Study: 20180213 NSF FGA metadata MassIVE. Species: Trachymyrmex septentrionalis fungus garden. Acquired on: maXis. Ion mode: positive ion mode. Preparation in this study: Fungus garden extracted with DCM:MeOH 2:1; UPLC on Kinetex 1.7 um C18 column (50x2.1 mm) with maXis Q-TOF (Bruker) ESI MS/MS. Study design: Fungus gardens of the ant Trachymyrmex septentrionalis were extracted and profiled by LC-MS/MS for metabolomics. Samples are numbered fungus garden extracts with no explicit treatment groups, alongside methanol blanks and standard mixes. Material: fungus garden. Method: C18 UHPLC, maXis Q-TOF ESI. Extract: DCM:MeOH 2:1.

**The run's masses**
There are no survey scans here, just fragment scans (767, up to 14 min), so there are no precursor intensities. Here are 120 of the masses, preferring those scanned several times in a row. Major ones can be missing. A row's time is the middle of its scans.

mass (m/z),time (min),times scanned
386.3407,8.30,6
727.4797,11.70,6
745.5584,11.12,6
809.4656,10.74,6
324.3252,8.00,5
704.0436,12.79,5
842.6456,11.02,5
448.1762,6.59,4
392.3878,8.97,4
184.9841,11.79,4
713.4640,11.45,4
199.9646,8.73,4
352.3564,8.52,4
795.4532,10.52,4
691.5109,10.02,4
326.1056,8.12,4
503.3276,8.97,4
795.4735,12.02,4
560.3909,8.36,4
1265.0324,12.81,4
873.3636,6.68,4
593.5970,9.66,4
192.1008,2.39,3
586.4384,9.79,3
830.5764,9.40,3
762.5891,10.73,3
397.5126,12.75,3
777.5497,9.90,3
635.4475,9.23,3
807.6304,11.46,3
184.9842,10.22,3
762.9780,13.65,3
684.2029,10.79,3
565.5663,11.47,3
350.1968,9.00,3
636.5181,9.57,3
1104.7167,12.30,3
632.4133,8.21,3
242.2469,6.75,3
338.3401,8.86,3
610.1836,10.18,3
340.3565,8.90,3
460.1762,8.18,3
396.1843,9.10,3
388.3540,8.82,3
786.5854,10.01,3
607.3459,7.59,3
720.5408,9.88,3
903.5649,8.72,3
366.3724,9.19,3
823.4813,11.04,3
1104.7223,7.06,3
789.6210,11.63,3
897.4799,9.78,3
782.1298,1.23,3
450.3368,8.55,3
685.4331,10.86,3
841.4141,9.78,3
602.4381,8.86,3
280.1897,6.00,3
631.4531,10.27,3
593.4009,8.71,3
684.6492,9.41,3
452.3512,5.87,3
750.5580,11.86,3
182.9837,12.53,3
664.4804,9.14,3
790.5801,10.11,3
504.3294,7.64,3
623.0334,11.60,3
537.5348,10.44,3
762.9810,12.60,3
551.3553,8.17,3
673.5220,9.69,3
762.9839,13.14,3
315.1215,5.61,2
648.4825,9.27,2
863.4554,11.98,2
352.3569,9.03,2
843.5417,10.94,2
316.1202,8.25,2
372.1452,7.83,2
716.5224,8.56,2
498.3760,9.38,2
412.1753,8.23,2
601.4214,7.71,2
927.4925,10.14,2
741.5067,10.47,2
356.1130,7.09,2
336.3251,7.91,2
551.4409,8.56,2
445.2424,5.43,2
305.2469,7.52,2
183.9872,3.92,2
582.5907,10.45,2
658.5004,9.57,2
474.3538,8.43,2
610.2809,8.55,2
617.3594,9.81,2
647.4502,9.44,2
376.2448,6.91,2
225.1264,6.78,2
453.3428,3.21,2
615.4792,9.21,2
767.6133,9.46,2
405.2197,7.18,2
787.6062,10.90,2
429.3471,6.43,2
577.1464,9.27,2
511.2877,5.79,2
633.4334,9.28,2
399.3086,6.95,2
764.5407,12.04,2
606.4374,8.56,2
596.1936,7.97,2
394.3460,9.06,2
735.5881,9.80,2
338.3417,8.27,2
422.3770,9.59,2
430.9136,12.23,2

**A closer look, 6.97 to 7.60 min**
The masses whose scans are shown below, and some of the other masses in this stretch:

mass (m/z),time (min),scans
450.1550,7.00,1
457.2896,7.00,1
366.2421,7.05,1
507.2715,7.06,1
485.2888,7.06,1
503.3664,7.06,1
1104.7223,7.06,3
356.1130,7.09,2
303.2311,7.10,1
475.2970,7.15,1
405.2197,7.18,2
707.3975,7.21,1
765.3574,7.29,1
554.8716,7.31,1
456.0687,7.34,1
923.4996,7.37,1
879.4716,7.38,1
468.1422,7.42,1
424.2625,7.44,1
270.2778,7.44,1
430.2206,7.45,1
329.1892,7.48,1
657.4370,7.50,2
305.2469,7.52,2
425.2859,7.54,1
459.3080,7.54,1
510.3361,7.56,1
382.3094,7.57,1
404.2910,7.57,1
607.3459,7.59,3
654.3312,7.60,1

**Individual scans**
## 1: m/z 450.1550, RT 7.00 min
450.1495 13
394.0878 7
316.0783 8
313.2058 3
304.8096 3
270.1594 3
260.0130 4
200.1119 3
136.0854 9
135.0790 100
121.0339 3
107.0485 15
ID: Ion formula probably C26H28NO2S2+.
Annotated peaks: 107.0485 C7H7O+ | 135.0790 C9H11O+ | 316.0783 C20H14NOS+ | 450.1495 C26H28NO2S2+ (precursor)

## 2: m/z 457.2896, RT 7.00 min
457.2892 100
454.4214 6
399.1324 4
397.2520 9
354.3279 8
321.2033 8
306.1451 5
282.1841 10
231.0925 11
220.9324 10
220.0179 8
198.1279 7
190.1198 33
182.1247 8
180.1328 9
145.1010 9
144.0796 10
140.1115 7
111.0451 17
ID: Small ions: 145.1010 C11H13+, 111.0451 C6H7O2+.

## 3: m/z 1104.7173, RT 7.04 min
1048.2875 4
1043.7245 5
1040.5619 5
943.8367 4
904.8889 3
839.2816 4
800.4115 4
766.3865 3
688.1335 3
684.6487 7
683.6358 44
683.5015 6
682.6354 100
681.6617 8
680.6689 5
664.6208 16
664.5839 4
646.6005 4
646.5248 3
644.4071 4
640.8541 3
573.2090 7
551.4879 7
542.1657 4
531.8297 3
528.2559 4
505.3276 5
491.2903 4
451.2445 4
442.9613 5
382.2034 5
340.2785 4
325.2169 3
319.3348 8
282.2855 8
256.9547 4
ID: Ion formula probably C54H107NO19P+.
Ranked candidates for C54H106NO19P [M+H]+: 0.31 MIPC-D (C24), CCCCCCCCCCCCCCCCCCCCCC(O)C(O)C(=O)NC(COP(=O)(O)OC1C(O)C(O)C(O)C(O)C1OC1OC(CO)C(O)C(O)C1O)C(O)C(O)CCCCCCCCCCCCCC | 0.69 something else
Annotated peaks: 319.3348 C23H43+ | 644.4071 C30H63NO11P+ | 664.5839 C41H78NO5+ | 664.6208 C42H82NO4+ | 682.6354 C42H84NO5+ | 684.6487 C42H86NO5+

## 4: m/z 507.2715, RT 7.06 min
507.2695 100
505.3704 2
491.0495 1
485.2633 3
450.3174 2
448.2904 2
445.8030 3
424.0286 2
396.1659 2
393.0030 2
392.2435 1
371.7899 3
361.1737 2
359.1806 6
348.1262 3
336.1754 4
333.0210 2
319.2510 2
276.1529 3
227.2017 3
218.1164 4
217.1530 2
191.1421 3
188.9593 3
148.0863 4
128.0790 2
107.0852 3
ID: Composition C29H40NaO6+; not identified further. This ion alone may not settle the call.

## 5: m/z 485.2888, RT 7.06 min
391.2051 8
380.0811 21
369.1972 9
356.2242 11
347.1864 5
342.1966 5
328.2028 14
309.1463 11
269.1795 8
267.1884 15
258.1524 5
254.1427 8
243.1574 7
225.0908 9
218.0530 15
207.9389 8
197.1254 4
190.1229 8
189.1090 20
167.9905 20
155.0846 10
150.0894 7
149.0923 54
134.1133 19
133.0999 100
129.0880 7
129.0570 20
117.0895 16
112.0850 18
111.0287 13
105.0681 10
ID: Composition C29H41O6+; not identified further. This scan alone may not settle the call. Some main peaks are unassigned, so the spectrum may be mixed.

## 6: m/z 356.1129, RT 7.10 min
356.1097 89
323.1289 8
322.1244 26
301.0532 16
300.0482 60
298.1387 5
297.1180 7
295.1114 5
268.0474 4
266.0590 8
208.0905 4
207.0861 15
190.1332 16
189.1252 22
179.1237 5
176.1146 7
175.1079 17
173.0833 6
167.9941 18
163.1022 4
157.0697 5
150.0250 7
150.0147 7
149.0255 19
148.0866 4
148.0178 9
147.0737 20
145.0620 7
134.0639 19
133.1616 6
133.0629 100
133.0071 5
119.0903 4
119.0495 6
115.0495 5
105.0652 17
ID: Neutral losses: H2S to 322.1244, C4H8 to 300.0482.

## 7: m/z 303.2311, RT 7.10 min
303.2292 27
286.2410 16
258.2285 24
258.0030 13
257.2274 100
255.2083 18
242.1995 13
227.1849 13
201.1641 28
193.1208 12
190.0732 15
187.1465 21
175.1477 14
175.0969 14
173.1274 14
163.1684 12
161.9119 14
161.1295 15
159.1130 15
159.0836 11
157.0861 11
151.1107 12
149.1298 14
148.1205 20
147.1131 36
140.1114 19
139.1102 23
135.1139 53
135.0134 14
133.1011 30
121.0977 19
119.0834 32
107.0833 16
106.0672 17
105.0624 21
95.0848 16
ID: Composition C20H31O2+; not identified further. Some main peaks are unassigned, so the spectrum may be mixed.

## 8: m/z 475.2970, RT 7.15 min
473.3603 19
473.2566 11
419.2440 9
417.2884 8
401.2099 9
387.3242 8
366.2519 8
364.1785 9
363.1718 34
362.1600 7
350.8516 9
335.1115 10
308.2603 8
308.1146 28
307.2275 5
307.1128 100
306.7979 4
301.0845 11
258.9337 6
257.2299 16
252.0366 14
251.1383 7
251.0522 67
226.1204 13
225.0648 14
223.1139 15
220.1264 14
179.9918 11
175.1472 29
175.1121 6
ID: Ion formula probably C28H44O4P+. This scan alone may not settle the call. Some main peaks are unassigned, so the spectrum may be mixed.

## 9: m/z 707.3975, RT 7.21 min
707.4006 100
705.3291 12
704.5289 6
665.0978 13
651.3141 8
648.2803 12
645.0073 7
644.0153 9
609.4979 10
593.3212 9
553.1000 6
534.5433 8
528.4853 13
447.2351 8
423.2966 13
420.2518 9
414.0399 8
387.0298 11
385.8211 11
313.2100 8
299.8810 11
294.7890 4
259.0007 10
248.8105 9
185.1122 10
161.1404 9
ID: Ion formula probably C36H60NaO12+. This ion alone may not settle the call.

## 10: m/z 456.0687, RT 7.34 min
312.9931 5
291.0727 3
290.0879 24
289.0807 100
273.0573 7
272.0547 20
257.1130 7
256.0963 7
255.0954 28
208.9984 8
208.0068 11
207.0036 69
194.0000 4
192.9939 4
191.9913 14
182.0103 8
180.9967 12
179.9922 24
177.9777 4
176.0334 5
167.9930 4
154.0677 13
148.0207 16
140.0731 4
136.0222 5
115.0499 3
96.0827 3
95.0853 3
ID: Ranked ion formulas (unconfirmed): C17H18N3O10S+ 0.09.

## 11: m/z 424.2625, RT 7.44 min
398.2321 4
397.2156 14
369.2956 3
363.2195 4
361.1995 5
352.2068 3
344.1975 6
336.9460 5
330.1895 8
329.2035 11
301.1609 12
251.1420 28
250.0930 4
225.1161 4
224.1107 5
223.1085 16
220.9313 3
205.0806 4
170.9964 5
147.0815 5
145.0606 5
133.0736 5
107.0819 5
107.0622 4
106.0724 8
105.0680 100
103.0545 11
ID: Ion formula probably C30H34NO+. This scan alone may not settle the call. Some main peaks are unassigned, so the spectrum may be mixed.

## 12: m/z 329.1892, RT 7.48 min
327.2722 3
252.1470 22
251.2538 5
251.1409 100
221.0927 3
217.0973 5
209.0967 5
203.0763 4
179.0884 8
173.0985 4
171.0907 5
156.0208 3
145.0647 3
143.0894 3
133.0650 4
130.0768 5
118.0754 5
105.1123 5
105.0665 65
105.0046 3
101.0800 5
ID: Ranked ion formulas (unconfirmed): C16H29N2O3S+ 0.27. Neutral losses: C6H6 to 251.1409.

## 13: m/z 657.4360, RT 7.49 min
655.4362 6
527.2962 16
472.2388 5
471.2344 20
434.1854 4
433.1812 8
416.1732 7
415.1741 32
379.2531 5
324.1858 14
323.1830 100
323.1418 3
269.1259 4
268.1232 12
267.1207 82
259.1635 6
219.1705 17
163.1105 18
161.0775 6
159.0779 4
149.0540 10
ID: [M+H]+ of C39H60O8; best candidate, uncertain: CC(C)(C)c1cc(CCC(=O)OCC(CO)(CO)COC(=O)CCc2cc(C(C)(C)C)c(O)c(C(C)(C)C)c2)cc(C(C)(C)C)c1O. Likely class: Benzene and substituted derivatives.
Ranked candidates for C39H60O8 [M+H]+: 0.63 CC(C)(C)c1cc(CCC(=O)OCC(CO)(CO)COC(=O)CCc2cc(C(C)(C)C)c(O)c(C(C)(C)C)c2)cc(C(C)(C)C)c1O | 0.07 CC(C)(C)c1cc(CCC(=O)OCC(C)(COC(=O)CCc2cc(C(C)(C)C)c(O)c(C(C)(C)C)c2)C(O)O)cc(C(C)(C)C)c1O | 0.30 something else
Annotated peaks: 163.1105 C11H15O+ | 267.1207 C14H19O5+ | 323.1830 C18H27O5+ | 415.1741 C23H27O7+ | 433.1812 C23H29O8+ | 471.2344 C27H35O7+ | 527.2962 C31H43O7+

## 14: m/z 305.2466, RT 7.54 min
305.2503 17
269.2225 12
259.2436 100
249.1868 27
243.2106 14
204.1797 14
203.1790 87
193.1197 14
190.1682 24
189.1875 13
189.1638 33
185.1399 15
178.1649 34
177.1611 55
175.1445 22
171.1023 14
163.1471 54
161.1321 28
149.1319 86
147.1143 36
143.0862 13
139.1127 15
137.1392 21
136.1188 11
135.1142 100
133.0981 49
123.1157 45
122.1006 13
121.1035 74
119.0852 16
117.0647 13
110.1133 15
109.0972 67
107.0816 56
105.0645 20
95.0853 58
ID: Composition C20H33O2+; not identified further. This scan alone may not settle the call. Some main peaks are unassigned, so the spectrum may be mixed.

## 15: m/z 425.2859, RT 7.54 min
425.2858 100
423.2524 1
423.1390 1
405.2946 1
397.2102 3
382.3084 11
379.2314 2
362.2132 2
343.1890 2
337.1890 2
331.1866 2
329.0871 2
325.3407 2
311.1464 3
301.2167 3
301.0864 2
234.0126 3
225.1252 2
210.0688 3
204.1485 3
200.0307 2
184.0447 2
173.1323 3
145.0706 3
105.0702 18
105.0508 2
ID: Ion formula probably C22H42NaO6+. This ion alone may not settle the call.

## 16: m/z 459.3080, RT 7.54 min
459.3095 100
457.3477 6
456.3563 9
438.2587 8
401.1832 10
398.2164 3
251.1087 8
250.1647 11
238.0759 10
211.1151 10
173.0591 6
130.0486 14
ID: Ion formula probably C28H43O5+. This scan alone may not settle the call.

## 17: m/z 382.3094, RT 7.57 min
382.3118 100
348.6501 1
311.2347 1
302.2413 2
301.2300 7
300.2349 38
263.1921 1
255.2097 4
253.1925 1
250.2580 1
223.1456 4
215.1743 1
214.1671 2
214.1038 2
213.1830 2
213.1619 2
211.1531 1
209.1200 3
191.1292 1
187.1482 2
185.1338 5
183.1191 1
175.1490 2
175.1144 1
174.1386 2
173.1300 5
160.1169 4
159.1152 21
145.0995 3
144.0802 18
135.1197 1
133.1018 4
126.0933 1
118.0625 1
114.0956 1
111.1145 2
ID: Ion formula probably C26H40NO+. This scan alone may not settle the call.

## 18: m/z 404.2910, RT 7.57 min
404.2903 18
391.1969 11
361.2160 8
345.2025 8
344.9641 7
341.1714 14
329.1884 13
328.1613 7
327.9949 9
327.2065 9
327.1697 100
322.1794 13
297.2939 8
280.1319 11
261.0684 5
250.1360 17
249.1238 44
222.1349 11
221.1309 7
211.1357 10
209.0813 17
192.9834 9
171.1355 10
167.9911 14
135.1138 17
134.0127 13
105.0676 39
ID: Ion formula probably C26H39NNaO+. This ion alone may not settle the call. Some main peaks are unassigned, so the spectrum may be mixed.

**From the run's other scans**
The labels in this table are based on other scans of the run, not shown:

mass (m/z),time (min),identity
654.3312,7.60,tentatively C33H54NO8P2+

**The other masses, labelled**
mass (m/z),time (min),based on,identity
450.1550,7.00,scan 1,tentatively C26H28NO2S2+
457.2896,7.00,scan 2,unknown
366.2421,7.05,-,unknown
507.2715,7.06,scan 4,probably C29H40NaO6+
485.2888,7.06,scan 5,probably C29H41O6+ (the spectrum may be mixed)
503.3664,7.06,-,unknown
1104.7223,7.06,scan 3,tentatively C54H107NO19P+
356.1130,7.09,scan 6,unknown
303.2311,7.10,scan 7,probably C20H31O2+ (the spectrum may be mixed)
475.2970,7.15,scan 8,tentatively C28H44O4P+ (the spectrum may be mixed)
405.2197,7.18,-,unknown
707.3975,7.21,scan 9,tentatively C36H60NaO12+
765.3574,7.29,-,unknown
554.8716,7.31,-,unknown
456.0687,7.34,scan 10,unknown
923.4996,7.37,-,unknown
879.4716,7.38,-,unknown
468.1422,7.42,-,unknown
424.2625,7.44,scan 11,tentatively C30H34NO+ (the spectrum may be mixed)
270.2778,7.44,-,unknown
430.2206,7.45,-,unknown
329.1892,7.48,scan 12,unknown
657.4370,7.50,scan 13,"tentatively CC(C)(C)c1cc(CCC(=O)OCC(CO)(CO)COC(=O)CCc2cc(C(C)(C)C)c(O)c(C(C)(C)C)c2)cc(C(C)(C)C)c1O, C39H60O8 [M+H]+, usually a lab contaminant"
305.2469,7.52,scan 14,probably C20H33O2+ (the spectrum may be mixed)
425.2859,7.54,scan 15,tentatively C22H42NaO6+
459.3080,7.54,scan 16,tentatively C28H43O5+
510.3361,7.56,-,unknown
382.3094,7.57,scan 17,tentatively C26H40NO+
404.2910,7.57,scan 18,tentatively C26H39NNaO+ (the spectrum may be mixed)
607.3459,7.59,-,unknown